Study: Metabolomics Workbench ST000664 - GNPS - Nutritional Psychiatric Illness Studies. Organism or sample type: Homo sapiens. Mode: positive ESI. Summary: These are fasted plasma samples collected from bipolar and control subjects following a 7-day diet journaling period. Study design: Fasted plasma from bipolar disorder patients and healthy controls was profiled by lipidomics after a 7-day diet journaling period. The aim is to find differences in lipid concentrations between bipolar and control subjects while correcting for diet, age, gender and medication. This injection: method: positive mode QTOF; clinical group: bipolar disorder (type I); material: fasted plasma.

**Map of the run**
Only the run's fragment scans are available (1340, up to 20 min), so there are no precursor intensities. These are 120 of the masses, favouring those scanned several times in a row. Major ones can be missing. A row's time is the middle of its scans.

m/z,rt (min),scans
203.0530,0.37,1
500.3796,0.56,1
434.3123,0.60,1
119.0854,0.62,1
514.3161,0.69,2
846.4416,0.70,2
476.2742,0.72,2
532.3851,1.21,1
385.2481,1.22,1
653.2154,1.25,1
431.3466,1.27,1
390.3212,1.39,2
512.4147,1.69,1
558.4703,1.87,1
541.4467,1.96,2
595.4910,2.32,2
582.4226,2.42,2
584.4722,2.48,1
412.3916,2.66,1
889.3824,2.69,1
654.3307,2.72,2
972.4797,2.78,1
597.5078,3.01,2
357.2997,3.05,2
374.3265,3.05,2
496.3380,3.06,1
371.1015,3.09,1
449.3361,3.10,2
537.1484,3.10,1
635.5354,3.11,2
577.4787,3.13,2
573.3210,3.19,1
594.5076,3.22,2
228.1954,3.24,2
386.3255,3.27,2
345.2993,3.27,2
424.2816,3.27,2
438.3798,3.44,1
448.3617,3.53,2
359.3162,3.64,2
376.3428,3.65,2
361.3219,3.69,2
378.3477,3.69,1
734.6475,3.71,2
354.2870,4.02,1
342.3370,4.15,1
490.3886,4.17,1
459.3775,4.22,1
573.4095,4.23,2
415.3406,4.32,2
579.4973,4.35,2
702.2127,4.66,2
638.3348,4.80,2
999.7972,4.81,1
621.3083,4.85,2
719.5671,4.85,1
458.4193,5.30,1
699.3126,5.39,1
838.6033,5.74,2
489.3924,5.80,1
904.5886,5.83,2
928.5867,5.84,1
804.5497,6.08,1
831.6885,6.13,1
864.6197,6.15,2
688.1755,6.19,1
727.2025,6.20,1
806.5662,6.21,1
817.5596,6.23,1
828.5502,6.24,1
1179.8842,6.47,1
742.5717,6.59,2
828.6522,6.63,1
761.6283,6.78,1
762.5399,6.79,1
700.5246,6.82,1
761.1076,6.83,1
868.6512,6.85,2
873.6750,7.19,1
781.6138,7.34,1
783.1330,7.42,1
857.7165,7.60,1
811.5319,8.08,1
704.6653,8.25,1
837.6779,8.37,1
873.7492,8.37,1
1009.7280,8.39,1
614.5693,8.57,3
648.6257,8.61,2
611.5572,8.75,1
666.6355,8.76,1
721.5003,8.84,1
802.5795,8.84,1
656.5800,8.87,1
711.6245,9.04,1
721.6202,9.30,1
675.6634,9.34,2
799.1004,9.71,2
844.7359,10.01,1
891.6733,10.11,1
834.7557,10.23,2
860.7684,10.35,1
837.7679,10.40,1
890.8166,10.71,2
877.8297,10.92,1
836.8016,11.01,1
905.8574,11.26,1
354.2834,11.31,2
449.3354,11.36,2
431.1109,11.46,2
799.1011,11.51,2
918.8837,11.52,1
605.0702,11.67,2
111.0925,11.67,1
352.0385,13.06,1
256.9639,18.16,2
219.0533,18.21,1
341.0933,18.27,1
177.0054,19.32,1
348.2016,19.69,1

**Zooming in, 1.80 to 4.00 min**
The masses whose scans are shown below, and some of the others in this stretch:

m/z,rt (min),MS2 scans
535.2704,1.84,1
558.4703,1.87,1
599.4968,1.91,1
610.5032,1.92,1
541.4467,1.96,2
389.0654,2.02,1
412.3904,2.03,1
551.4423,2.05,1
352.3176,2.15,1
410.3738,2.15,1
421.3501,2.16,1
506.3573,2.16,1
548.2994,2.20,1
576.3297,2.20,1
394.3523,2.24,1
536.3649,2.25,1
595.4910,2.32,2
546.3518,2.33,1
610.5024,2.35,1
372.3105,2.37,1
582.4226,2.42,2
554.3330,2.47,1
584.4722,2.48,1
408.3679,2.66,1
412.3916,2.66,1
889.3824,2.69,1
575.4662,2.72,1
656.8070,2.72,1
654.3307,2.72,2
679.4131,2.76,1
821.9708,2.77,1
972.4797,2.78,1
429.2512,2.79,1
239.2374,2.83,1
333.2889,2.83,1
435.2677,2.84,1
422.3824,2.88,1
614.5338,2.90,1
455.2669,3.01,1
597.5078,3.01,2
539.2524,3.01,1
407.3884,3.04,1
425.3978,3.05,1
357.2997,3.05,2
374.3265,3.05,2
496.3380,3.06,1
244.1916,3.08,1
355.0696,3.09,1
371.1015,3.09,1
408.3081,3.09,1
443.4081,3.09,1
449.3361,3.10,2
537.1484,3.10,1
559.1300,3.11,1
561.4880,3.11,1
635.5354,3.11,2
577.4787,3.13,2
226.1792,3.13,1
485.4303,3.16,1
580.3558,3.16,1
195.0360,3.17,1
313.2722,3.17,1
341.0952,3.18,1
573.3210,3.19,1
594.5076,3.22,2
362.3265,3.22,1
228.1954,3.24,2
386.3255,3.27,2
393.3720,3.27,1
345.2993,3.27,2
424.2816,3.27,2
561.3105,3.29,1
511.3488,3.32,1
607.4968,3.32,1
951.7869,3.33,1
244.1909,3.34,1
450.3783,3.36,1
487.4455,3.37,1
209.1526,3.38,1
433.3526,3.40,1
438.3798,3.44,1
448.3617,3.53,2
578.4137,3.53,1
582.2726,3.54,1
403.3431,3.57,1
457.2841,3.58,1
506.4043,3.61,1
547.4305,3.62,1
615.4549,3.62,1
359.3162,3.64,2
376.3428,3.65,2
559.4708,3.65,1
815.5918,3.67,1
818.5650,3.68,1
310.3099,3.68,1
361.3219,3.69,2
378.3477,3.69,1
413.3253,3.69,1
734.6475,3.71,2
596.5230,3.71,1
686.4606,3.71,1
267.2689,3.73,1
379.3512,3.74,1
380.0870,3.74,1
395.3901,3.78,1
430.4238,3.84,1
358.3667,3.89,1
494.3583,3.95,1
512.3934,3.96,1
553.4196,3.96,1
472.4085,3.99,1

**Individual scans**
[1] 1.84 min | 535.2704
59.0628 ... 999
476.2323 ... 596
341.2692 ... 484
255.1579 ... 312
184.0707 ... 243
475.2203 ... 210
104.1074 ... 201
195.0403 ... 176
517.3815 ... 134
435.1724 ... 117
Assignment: Ion formula probably C21H39N6O10+. This spectrum alone may not be enough to confirm it. (p = 0.60).
Annotated peaks:
  476.2323: C19H34N5O9+
  435.1724: C16H27N4O10+
  104.1074: C5H14NO+

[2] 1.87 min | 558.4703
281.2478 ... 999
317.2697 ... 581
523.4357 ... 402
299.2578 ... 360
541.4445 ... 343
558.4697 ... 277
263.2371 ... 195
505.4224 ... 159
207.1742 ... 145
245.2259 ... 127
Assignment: Ion formula probably C32H64NO6+. (p = 0.89).
Annotated peaks:
  558.4697: C32H64NO6+ precursor
  541.4445: C32H61O6+
  523.4357: C32H59O5+
  505.4224: C32H57O4+
  317.2697: C18H37O4+
  299.2578: C18H35O3+
  281.2478: C18H33O2+
  263.2371: C18H31O+
  245.2259: C18H29+
  207.1742: C14H23O+

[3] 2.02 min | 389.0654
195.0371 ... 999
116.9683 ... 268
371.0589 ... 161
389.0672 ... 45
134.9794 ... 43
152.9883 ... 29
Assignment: The ion at 195.0371 would be the monomer if this is a proton-bound dimer. Tentative formulas, best first: C13H18N4O6PS+, score 0.09. Precursor loses H2O to 371.0589.

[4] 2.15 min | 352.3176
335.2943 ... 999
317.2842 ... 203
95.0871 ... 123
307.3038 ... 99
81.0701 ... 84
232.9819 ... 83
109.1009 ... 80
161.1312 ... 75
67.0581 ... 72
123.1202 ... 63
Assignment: Ion formula C22H42NO2+; adduct and structure open. (p = 0.99).
Annotated peaks:
  335.2943: C22H39O2+
  317.2842: C22H37O+
  109.1009: C8H13+
  95.0871: C7H11+
  81.0701: C6H9+

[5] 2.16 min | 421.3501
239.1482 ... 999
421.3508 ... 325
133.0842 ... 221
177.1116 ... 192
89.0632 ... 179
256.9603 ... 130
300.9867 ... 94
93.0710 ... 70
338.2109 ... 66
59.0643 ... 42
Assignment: Ion formula C23H49O6+; adduct and structure open. This ion alone may not settle the call. (p = 0.92).
Annotated peaks:
  421.3508: C23H49O6+ precursor
  239.1482: C10H23O6+
  93.0710: C7H9+

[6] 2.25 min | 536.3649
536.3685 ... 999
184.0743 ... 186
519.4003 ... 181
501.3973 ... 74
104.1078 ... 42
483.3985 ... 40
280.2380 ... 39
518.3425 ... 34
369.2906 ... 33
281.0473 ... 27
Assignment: Ion C27H55NO7P+, likely [M+H]+ of C27H54NO7P; structure open.

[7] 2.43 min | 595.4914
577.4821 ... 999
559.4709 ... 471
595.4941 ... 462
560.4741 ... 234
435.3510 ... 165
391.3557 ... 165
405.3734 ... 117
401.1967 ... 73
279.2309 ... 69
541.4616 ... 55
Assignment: Ion C36H67O6+, likely [M+H]+ of C36H66O6; structure open. (p = 0.87).
Annotated peaks:
  595.4941: C36H67O6+ precursor
  577.4821: C36H65O5+
  559.4709: C36H63O4+
  541.4616: C36H61O3+
  435.3510: C27H47O4+
  405.3734: C27H49O2+
  391.3557: C26H47O2+
  279.2309: C18H31O2+

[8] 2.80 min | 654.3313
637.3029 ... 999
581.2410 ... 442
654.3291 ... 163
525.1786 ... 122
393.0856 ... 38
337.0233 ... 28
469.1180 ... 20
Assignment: Ion formula probably C33H54NO8P2+. (p = 0.51).
Chance of each structure for C33H50O8P2 [M+NH4]+:
  CC(C)(C)c1ccc(OP2(=O)OCC3(CO2)COP(=O)(Oc2ccc(C(C)(C)C)cc2C(C)(C)C)OC3)c(C(C)(C)C)c1 38%
  other 62%
Annotated peaks:
  654.3291: C33H54NO8P2+ precursor
  637.3029: C33H51O8P2+
  581.2410: C29H43O8P2+
  525.1786: C25H35O8P2+

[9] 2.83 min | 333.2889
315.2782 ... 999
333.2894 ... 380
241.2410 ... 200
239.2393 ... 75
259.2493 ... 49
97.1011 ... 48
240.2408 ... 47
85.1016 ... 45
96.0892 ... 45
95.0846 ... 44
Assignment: Formula C21H36N2O ([M+H]+), rings plus double bonds: 5. No structure assigned.
Annotated peaks:
  333.2894: C21H37N2O+ precursor
  315.2782: C21H35N2+
  239.2393: C16H31O+
  97.1011: C7H13+
  95.0846: C7H11+
  85.1016: C6H13+

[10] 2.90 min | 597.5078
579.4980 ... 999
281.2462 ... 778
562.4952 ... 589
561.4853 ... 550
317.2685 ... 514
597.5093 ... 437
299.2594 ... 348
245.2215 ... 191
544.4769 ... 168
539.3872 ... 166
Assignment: Ion formula probably C36H69O6+. (p = 0.64).
Annotated peaks:
  597.5093: C36H69O6+ precursor
  579.4980: C36H67O5+
  561.4853: C36H65O4+
  317.2685: C18H37O4+
  299.2594: C18H35O3+
  281.2462: C18H33O2+

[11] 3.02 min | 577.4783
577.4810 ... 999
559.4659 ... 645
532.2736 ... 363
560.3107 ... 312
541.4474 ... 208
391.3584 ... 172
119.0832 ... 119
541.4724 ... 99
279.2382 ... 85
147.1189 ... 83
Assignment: Ion formula probably C36H65O5+. A better scan would help confirm this.

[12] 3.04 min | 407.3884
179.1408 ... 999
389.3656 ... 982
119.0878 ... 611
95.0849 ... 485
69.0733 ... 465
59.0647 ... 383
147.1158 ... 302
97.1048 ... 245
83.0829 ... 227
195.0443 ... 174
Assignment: Ion formula probably C27H51O2+. Possibly formed in the source.

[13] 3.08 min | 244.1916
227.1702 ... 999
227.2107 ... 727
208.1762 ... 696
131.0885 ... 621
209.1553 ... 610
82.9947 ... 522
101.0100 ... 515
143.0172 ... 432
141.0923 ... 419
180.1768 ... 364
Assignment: Precursor loses H2O + NH3 to 209.1553, CH2O2 + H2O to 180.1768. Low-mass fragments fit 141.0923 C8H13O2+.

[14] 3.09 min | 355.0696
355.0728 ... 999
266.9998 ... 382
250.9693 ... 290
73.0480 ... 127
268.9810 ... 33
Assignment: Reads as siloxane background ion. (p = 0.95)

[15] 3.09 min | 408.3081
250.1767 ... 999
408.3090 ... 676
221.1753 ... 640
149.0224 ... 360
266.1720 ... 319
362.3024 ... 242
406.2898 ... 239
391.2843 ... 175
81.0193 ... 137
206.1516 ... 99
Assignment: Ion formula C24H42NO4+; adduct and structure open. A better scan would help confirm this.

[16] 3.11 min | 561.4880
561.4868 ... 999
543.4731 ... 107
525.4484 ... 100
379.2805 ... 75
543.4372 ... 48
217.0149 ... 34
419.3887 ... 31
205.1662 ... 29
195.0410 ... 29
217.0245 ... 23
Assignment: Not annotated.

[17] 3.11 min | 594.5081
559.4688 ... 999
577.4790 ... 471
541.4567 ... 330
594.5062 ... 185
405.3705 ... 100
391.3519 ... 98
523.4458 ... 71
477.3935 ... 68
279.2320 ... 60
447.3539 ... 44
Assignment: Ion C36H68NO5+, likely [M+NH4]+ of C36H64O5; structure open. (p = 0.86).
Annotated peaks:
  594.5062: C36H68NO5+ precursor
  577.4790: C36H65O5+
  559.4688: C36H63O4+
  477.3935: C30H53O4+
  405.3705: C27H49O2+
  279.2320: C18H31O2+

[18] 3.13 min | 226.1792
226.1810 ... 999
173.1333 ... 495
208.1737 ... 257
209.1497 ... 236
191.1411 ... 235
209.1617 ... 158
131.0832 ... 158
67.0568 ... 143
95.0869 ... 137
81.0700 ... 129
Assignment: Ion formula C13H24NO2+; adduct and structure open. A better scan would help confirm this.

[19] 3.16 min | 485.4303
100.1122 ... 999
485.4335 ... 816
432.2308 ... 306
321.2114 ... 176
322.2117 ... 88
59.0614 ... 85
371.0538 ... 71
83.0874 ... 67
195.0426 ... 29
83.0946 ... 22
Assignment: Low-mass fragments fit 100.1122 C6H14N+, 59.0614 C2H7N2+.

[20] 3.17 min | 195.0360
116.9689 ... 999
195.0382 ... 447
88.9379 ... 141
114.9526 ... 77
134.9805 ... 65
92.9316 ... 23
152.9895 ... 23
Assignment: Reads as inorganic or metal-containing ion. (p = 0.80)

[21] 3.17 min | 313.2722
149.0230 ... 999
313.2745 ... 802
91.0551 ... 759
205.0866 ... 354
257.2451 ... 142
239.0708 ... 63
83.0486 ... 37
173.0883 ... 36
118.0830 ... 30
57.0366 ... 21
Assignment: Ion formula probably C19H37O3+. This ion alone may not settle the call.

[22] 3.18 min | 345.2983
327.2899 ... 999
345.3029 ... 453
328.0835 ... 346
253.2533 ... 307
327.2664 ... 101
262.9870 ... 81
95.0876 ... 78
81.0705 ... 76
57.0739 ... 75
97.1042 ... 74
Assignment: Ion C20H41O4+, likely [M+H]+ of C20H40O4; structure open. A better scan would help confirm this. (p = 0.87).
Annotated peaks:
  345.3029: C20H41O4+ precursor
  327.2899: C20H39O3+
  253.2533: C17H33O+
  81.0705: C6H9+

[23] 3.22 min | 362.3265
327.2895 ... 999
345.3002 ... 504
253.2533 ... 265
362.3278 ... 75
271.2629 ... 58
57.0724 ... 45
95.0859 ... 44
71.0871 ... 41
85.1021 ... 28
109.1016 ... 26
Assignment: Elutes with scan 22, and the two masses fit one molecule, C20H40O4, as [M+H]+ there and [M+NH4]+ here. Likely the lipid MG 17:0 (C20H40O4, [M+NH4]+). (p = 0.83).
Annotated peaks:
  362.3278: C20H44NO4+ precursor
  345.3002: C20H41O4+
  327.2895: C20H39O3+
  271.2629: C17H35O2+
  253.2533: C17H33O+
  95.0859: C7H11+

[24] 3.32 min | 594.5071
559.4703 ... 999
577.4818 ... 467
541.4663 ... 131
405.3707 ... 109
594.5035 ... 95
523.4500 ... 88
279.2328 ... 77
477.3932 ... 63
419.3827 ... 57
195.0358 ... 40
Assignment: Ion C36H68NO5+, likely [M+NH4]+ of C36H64O5; structure open. (p = 0.86).
Annotated peaks:
  594.5035: C36H68NO5+ precursor
  577.4818: C36H65O5+
  559.4703: C36H63O4+
  541.4663: C36H61O3+
  523.4500: C36H59O2+
  477.3932: C30H53O4+
  405.3707: C27H49O2+
  279.2328: C18H31O2+

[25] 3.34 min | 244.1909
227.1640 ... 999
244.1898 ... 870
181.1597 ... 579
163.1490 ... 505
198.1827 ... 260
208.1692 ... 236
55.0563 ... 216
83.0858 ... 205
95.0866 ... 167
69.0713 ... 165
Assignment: Ion formula C13H26NO3+; adduct and structure open. (p = 1.00). Likely class: Fatty Acyls.
Annotated peaks:
  244.1898: C13H26NO3+ precursor
  227.1640: C13H23O3+
  208.1692: C13H22NO+
  181.1597: C12H21O+
  163.1490: C12H19+
  95.0866: C7H11+
  83.0858: C6H11+
  69.0713: C5H9+

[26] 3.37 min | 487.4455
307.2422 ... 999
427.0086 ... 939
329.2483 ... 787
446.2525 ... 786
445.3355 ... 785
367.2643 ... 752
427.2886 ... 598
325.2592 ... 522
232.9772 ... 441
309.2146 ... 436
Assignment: Ion formula probably C28H59N2O4+. This ion alone may not settle the call. Much of the strong signal is not assigned to this ion.

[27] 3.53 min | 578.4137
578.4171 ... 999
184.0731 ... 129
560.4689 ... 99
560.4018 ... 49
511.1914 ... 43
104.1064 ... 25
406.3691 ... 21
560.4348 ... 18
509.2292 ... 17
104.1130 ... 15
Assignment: LPC 22:1, C30H60NO7P, [M+H]+; lysophosphatidylcholine by its class-specific fragments.
Annotated peaks:
  578.4171: C30H61NO7P+ precursor
  406.3691: C26H48NO2+
  184.0731: C5H15NO4P+
  104.1064: C5H14NO+

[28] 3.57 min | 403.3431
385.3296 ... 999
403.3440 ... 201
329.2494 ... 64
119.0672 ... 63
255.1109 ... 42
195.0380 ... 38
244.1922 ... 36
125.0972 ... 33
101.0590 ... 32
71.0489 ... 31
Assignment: Tentative formulas, best first: C23H47O5+, score 0.73. If right, neutral C23H46O5, [M+H]+.

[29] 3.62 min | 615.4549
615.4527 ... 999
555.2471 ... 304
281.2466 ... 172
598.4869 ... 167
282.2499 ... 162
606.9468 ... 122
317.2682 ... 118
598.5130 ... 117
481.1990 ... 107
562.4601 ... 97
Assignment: No annotation.

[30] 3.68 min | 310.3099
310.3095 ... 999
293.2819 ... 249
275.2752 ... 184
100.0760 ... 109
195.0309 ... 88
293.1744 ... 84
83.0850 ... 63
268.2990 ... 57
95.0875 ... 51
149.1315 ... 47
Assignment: Ion formula C20H40NO+; adduct and structure open.

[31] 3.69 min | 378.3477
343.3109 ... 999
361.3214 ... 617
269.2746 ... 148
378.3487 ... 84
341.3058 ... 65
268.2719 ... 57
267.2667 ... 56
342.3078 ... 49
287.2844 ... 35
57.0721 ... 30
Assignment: Ion formula probably C21H46NO4+. What was isolated is the M+2 isotope of that ion. (p = 0.83)

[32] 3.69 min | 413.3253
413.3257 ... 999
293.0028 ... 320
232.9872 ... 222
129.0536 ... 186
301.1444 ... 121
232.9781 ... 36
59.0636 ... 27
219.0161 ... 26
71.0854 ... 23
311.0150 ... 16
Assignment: Ion formula probably C24H45O5+. This spectrum alone may not be enough to confirm it.

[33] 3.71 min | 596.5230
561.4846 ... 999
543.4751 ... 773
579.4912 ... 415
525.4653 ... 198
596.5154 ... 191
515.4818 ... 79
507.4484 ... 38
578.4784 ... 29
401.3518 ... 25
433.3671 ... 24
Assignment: Ion formula probably C36H70NO5+. (p = 0.76).
Annotated peaks:
  561.4846: C36H65O4+
  543.4751: C36H63O3+
  525.4653: C36H61O2+
  515.4818: C35H63O2+

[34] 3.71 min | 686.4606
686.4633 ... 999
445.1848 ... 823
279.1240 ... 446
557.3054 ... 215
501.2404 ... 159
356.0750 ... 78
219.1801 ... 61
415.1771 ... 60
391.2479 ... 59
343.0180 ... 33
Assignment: Ion C40H64NO8+, likely [M+NH4]+ of C40H60O8; structure open. (p = 0.75).
Chance of each structure for C40H60O8 [M+NH4]+:
  CC(C)(C)c1cc(CCC(=O)OCC2(COC(=O)CCc3cc(C(C)(C)C)c(O)c(C(C)(C)C)c3)COCOC2)cc(C(C)(C)C)c1O (in silico) 17%
  other 83%
Annotated peaks:
  686.4633: C40H64NO8+ precursor
  445.1848: C24H29O8+
  415.1771: C23H27O7+
  391.2479: C23H35O5+
  279.1240: C15H19O5+

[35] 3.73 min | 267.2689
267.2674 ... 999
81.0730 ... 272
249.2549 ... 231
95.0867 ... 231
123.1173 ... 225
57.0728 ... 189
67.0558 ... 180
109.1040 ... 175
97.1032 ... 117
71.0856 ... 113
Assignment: Ion formula C18H35O+; adduct and structure open. A better scan would help confirm this.

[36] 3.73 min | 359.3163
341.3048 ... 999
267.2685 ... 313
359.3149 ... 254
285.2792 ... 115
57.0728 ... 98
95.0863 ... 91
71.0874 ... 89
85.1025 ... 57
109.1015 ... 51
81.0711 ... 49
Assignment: C21H42O4, [M+H]+: MG 18:0 or an isomer (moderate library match). Branching and the place of the chain on the backbone are not determined.
Annotated peaks:
  359.3149: C21H43O4+ precursor
  341.3048: C21H41O3+
  285.2792: C18H37O2+
  267.2685: C18H35O+
  109.1015: C8H13+
  95.0863: C7H11+
  85.1025: C6H13+
  81.0711: C6H9+

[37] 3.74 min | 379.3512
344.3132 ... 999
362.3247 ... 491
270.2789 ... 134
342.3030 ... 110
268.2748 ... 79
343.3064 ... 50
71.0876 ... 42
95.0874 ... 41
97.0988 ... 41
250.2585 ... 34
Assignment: Ion formula probably C20H47N2O4+. This ion alone may not settle the call.

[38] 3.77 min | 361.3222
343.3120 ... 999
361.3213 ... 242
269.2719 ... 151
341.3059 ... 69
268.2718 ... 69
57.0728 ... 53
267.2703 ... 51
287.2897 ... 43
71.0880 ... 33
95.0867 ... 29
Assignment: Ion formula probably C21H43O4+. What was isolated is the M+2 isotope of that ion.

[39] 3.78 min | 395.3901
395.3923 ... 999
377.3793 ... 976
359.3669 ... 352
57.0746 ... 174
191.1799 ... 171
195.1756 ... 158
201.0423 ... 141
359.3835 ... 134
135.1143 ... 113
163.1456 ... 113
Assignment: Likely the lipid FA 26:1 (C26H50O2, [M+H]+). A better scan would help confirm this. (p = 0.70).
Annotated peaks:
  395.3923: C26H51O2+ precursor
  377.3793: C26H49O+
  359.3669: C26H47+
  195.1756: C13H23O+
  191.1799: C14H23+

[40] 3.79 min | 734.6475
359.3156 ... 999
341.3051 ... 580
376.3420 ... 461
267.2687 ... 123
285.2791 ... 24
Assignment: Comes out with scan 36, and together they fit one molecule, C21H42O4, as [M+H]+ there and [2M+NH4]+ here. Tentatively the lipid MG 18:0 (C21H42O4, [2M+NH4]+). This ion alone may not settle the call. (p = 0.58).
Annotated peaks:
  376.3420: C21H46NO4+
  359.3156: C21H43O4+
  341.3051: C21H41O3+
  267.2687: C18H35O+

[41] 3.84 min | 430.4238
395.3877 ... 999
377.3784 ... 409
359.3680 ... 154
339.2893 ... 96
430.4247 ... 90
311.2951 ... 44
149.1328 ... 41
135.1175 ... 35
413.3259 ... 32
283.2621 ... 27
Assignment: Ion C26H56NO3+, likely [M+NH4]+ of C26H52O3; structure open. (p = 0.97). Likely class: Fatty Acyls.
Chance of each structure for C26H52O3 [M+NH4]+:
  16-hydroxyhexacosanoic acid, CCCCCCCCCCC(O)CCCCCCCCCCCCCCC(=O)O 5%
  17-hydroxyhexacosanoic acid, CCCCCCCCCC(O)CCCCCCCCCCCCCCCC(=O)O 4%
  15-hydroxyhexacosanoic acid, CCCCCCCCCCCC(O)CCCCCCCCCCCCCC(=O)O 4%
  14-hydroxyhexacosanoic acid, CCCCCCCCCCCCC(O)CCCCCCCCCCCCC(=O)O 4%
  20-hydroxyhexacosanoic acid, CCCCCCC(O)CCCCCCCCCCCCCCCCCCC(=O)O 4%
  other 79%
Annotated peaks:
  430.4247: C26H56NO3+ precursor
  395.3877: C26H51O2+
  377.3784: C26H49O+
  359.3680: C26H47+
  149.1328: C11H17+

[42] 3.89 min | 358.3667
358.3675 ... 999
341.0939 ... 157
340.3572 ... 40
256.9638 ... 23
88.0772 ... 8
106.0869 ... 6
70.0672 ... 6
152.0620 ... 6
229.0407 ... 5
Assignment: Ion formula probably C22H48NO2+. A better scan would help confirm this.

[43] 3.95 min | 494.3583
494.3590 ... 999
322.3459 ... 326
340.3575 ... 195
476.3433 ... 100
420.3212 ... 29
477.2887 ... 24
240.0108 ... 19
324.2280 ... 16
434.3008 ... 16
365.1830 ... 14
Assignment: Likely the lipid LPE O-20:1 (C25H52NO6P, [M+H]+). (p = 0.89).
Annotated peaks:
  494.3590: C25H53NO6P+ precursor
  434.3008: C22H45NO5P+
  420.3212: C22H47NO4P+
  340.3575: C22H46NO+
  324.2280: C15H35NO4P+
  322.3459: C22H44N+

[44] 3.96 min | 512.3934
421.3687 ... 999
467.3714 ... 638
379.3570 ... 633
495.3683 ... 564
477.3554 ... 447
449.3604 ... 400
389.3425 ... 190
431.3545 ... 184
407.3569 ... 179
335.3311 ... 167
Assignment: Precursor loses NH3 to 495.3683.

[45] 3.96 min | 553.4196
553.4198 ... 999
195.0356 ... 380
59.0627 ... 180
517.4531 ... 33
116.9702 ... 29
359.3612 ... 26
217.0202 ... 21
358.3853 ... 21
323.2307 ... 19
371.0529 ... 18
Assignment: Ion formula C31H57N2O6+; adduct and structure open. This ion alone may not settle the call.

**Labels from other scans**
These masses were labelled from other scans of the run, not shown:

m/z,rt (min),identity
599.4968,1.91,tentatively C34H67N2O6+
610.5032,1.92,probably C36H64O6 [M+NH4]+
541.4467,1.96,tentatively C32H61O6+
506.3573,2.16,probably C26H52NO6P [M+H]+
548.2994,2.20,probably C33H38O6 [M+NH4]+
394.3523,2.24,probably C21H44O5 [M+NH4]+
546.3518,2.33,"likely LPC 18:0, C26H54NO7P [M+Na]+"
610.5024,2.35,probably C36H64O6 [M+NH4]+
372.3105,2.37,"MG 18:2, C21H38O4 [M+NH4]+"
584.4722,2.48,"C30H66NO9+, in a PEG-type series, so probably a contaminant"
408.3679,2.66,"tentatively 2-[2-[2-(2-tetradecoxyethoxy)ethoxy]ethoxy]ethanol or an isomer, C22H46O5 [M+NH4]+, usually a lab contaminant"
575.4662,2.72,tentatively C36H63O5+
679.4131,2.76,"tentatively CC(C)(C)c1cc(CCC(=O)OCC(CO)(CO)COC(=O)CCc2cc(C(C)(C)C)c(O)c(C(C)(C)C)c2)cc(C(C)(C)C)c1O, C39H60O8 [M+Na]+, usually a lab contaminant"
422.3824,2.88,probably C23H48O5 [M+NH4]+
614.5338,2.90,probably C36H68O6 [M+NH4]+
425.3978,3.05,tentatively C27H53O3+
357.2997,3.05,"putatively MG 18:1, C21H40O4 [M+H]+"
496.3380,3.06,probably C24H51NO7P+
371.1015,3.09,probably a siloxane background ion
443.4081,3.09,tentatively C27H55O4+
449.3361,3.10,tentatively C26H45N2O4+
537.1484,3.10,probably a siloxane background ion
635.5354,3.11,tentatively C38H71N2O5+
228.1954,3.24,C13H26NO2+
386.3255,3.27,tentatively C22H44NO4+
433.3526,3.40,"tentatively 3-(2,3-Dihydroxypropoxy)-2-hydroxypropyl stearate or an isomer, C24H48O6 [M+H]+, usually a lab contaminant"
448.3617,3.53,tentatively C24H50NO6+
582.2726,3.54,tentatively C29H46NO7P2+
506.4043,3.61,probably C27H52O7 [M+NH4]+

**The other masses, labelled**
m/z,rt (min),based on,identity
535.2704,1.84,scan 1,tentatively C21H39N6O10+
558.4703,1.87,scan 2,tentatively C32H64NO6+
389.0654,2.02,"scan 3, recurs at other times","no label (perhaps background, or a peak's tail)"
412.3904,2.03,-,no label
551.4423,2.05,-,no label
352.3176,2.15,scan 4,C22H42NO2+
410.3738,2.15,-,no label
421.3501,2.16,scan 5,probably C23H49O6+
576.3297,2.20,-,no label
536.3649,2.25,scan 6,probably C27H54NO7P [M+H]+
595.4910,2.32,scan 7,probably C36H66O6 [M+H]+
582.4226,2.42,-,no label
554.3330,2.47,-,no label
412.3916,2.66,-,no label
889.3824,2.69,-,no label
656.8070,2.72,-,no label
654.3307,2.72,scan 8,tentatively C33H54NO8P2+
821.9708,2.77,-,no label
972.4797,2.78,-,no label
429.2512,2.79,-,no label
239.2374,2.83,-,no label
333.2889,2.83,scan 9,probably C21H36N2O [M+H]+
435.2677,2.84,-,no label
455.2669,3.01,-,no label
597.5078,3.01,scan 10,tentatively C36H69O6+
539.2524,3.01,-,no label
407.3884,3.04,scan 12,tentatively C27H51O2+
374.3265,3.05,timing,probably [M+NH4]+ of the molecule that gives 357.2997 (putatively MG 18:1)
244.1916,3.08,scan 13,no label
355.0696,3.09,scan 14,probably a siloxane background ion
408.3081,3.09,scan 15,probably C24H42NO4+
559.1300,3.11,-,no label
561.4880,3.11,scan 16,no label
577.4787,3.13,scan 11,tentatively C36H65O5+
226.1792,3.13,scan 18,probably C13H24NO2+
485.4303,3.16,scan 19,no label
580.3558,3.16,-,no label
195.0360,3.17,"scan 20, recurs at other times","probably an inorganic or metal-containing ion (perhaps background, or a peak's tail)"
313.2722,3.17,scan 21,tentatively C19H37O3+
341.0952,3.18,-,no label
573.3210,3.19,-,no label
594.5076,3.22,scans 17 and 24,probably C36H64O5 [M+NH4]+
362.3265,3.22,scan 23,"likely MG 17:0, C20H40O4 [M+NH4]+"
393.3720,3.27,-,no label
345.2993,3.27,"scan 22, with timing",probably [M+H]+ of the molecule that gives 362.3265 (likely MG 17:0)
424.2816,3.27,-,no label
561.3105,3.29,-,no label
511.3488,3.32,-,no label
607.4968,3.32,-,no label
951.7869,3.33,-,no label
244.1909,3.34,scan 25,C13H26NO3+
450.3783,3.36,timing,"probably [M+NH4]+ of the molecule that gives 433.3526 (C24H48O6), usually a lab contaminant"
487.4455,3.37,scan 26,tentatively C28H59N2O4+ (the spectrum may be mixed)
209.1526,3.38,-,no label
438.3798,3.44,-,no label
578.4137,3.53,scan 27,"LPC 22:1, C30H60NO7P [M+H]+"
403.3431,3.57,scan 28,no label
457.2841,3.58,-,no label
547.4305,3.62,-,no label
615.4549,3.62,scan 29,no label
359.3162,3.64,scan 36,"tentatively MG 18:0 or an isomer, C21H42O4 [M+H]+"
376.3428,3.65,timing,probably [M+NH4]+ of the molecule that gives 359.3162 (tentatively MG 18:0 or an isomer)
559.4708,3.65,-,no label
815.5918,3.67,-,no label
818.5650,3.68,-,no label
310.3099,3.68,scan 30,probably C20H40NO+
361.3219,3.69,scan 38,perhaps an isotope peak of C21H43O4+
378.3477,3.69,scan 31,perhaps an isotope peak of C21H46NO4+
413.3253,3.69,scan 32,tentatively C24H45O5+
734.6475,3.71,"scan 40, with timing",probably [2M+NH4]+ of the molecule that gives 359.3162 (tentatively MG 18:0 or an isomer)
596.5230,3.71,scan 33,tentatively C36H70NO5+
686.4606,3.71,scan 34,probably C40H60O8 [M+NH4]+
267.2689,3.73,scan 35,probably C18H35O+
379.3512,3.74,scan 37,tentatively C20H47N2O4+
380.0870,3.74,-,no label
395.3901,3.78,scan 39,"likely FA 26:1, C26H50O2 [M+H]+"
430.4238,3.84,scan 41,probably C26H52O3 [M+NH4]+
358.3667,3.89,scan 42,tentatively C22H48NO2+
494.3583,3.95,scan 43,"likely LPE O-20:1, C25H52NO6P [M+H]+"
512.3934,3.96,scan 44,no label
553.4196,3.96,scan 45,probably C31H57N2O6+
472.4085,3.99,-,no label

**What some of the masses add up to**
- At 3.05 min, 2 masses probably come from one molecule, putatively MG 18:1 (C21H40O4): 357.2997 [M+H]+ and 374.3265 [M+NH4]+.
- At 3.22 min, 2 masses probably come from one molecule, likely MG 17:0 (C20H40O4): 362.3265 [M+NH4]+ and 345.2993 [M+H]+.
- At 3.40 min, 2 masses probably come from one molecule, tentatively 3-(2,3-Dihydroxypropoxy)-2-hydroxypropyl stearate or an isomer (C24H48O6), usually a lab contaminant: 433.3526 [M+H]+ and 450.3783 [M+NH4]+.
- At 3.64 min, 3 masses probably come from one molecule, tentatively MG 18:0 or an isomer (C21H42O4): 359.3162 [M+H]+, 376.3428 [M+NH4]+ and 734.6475 [2M+NH4]+.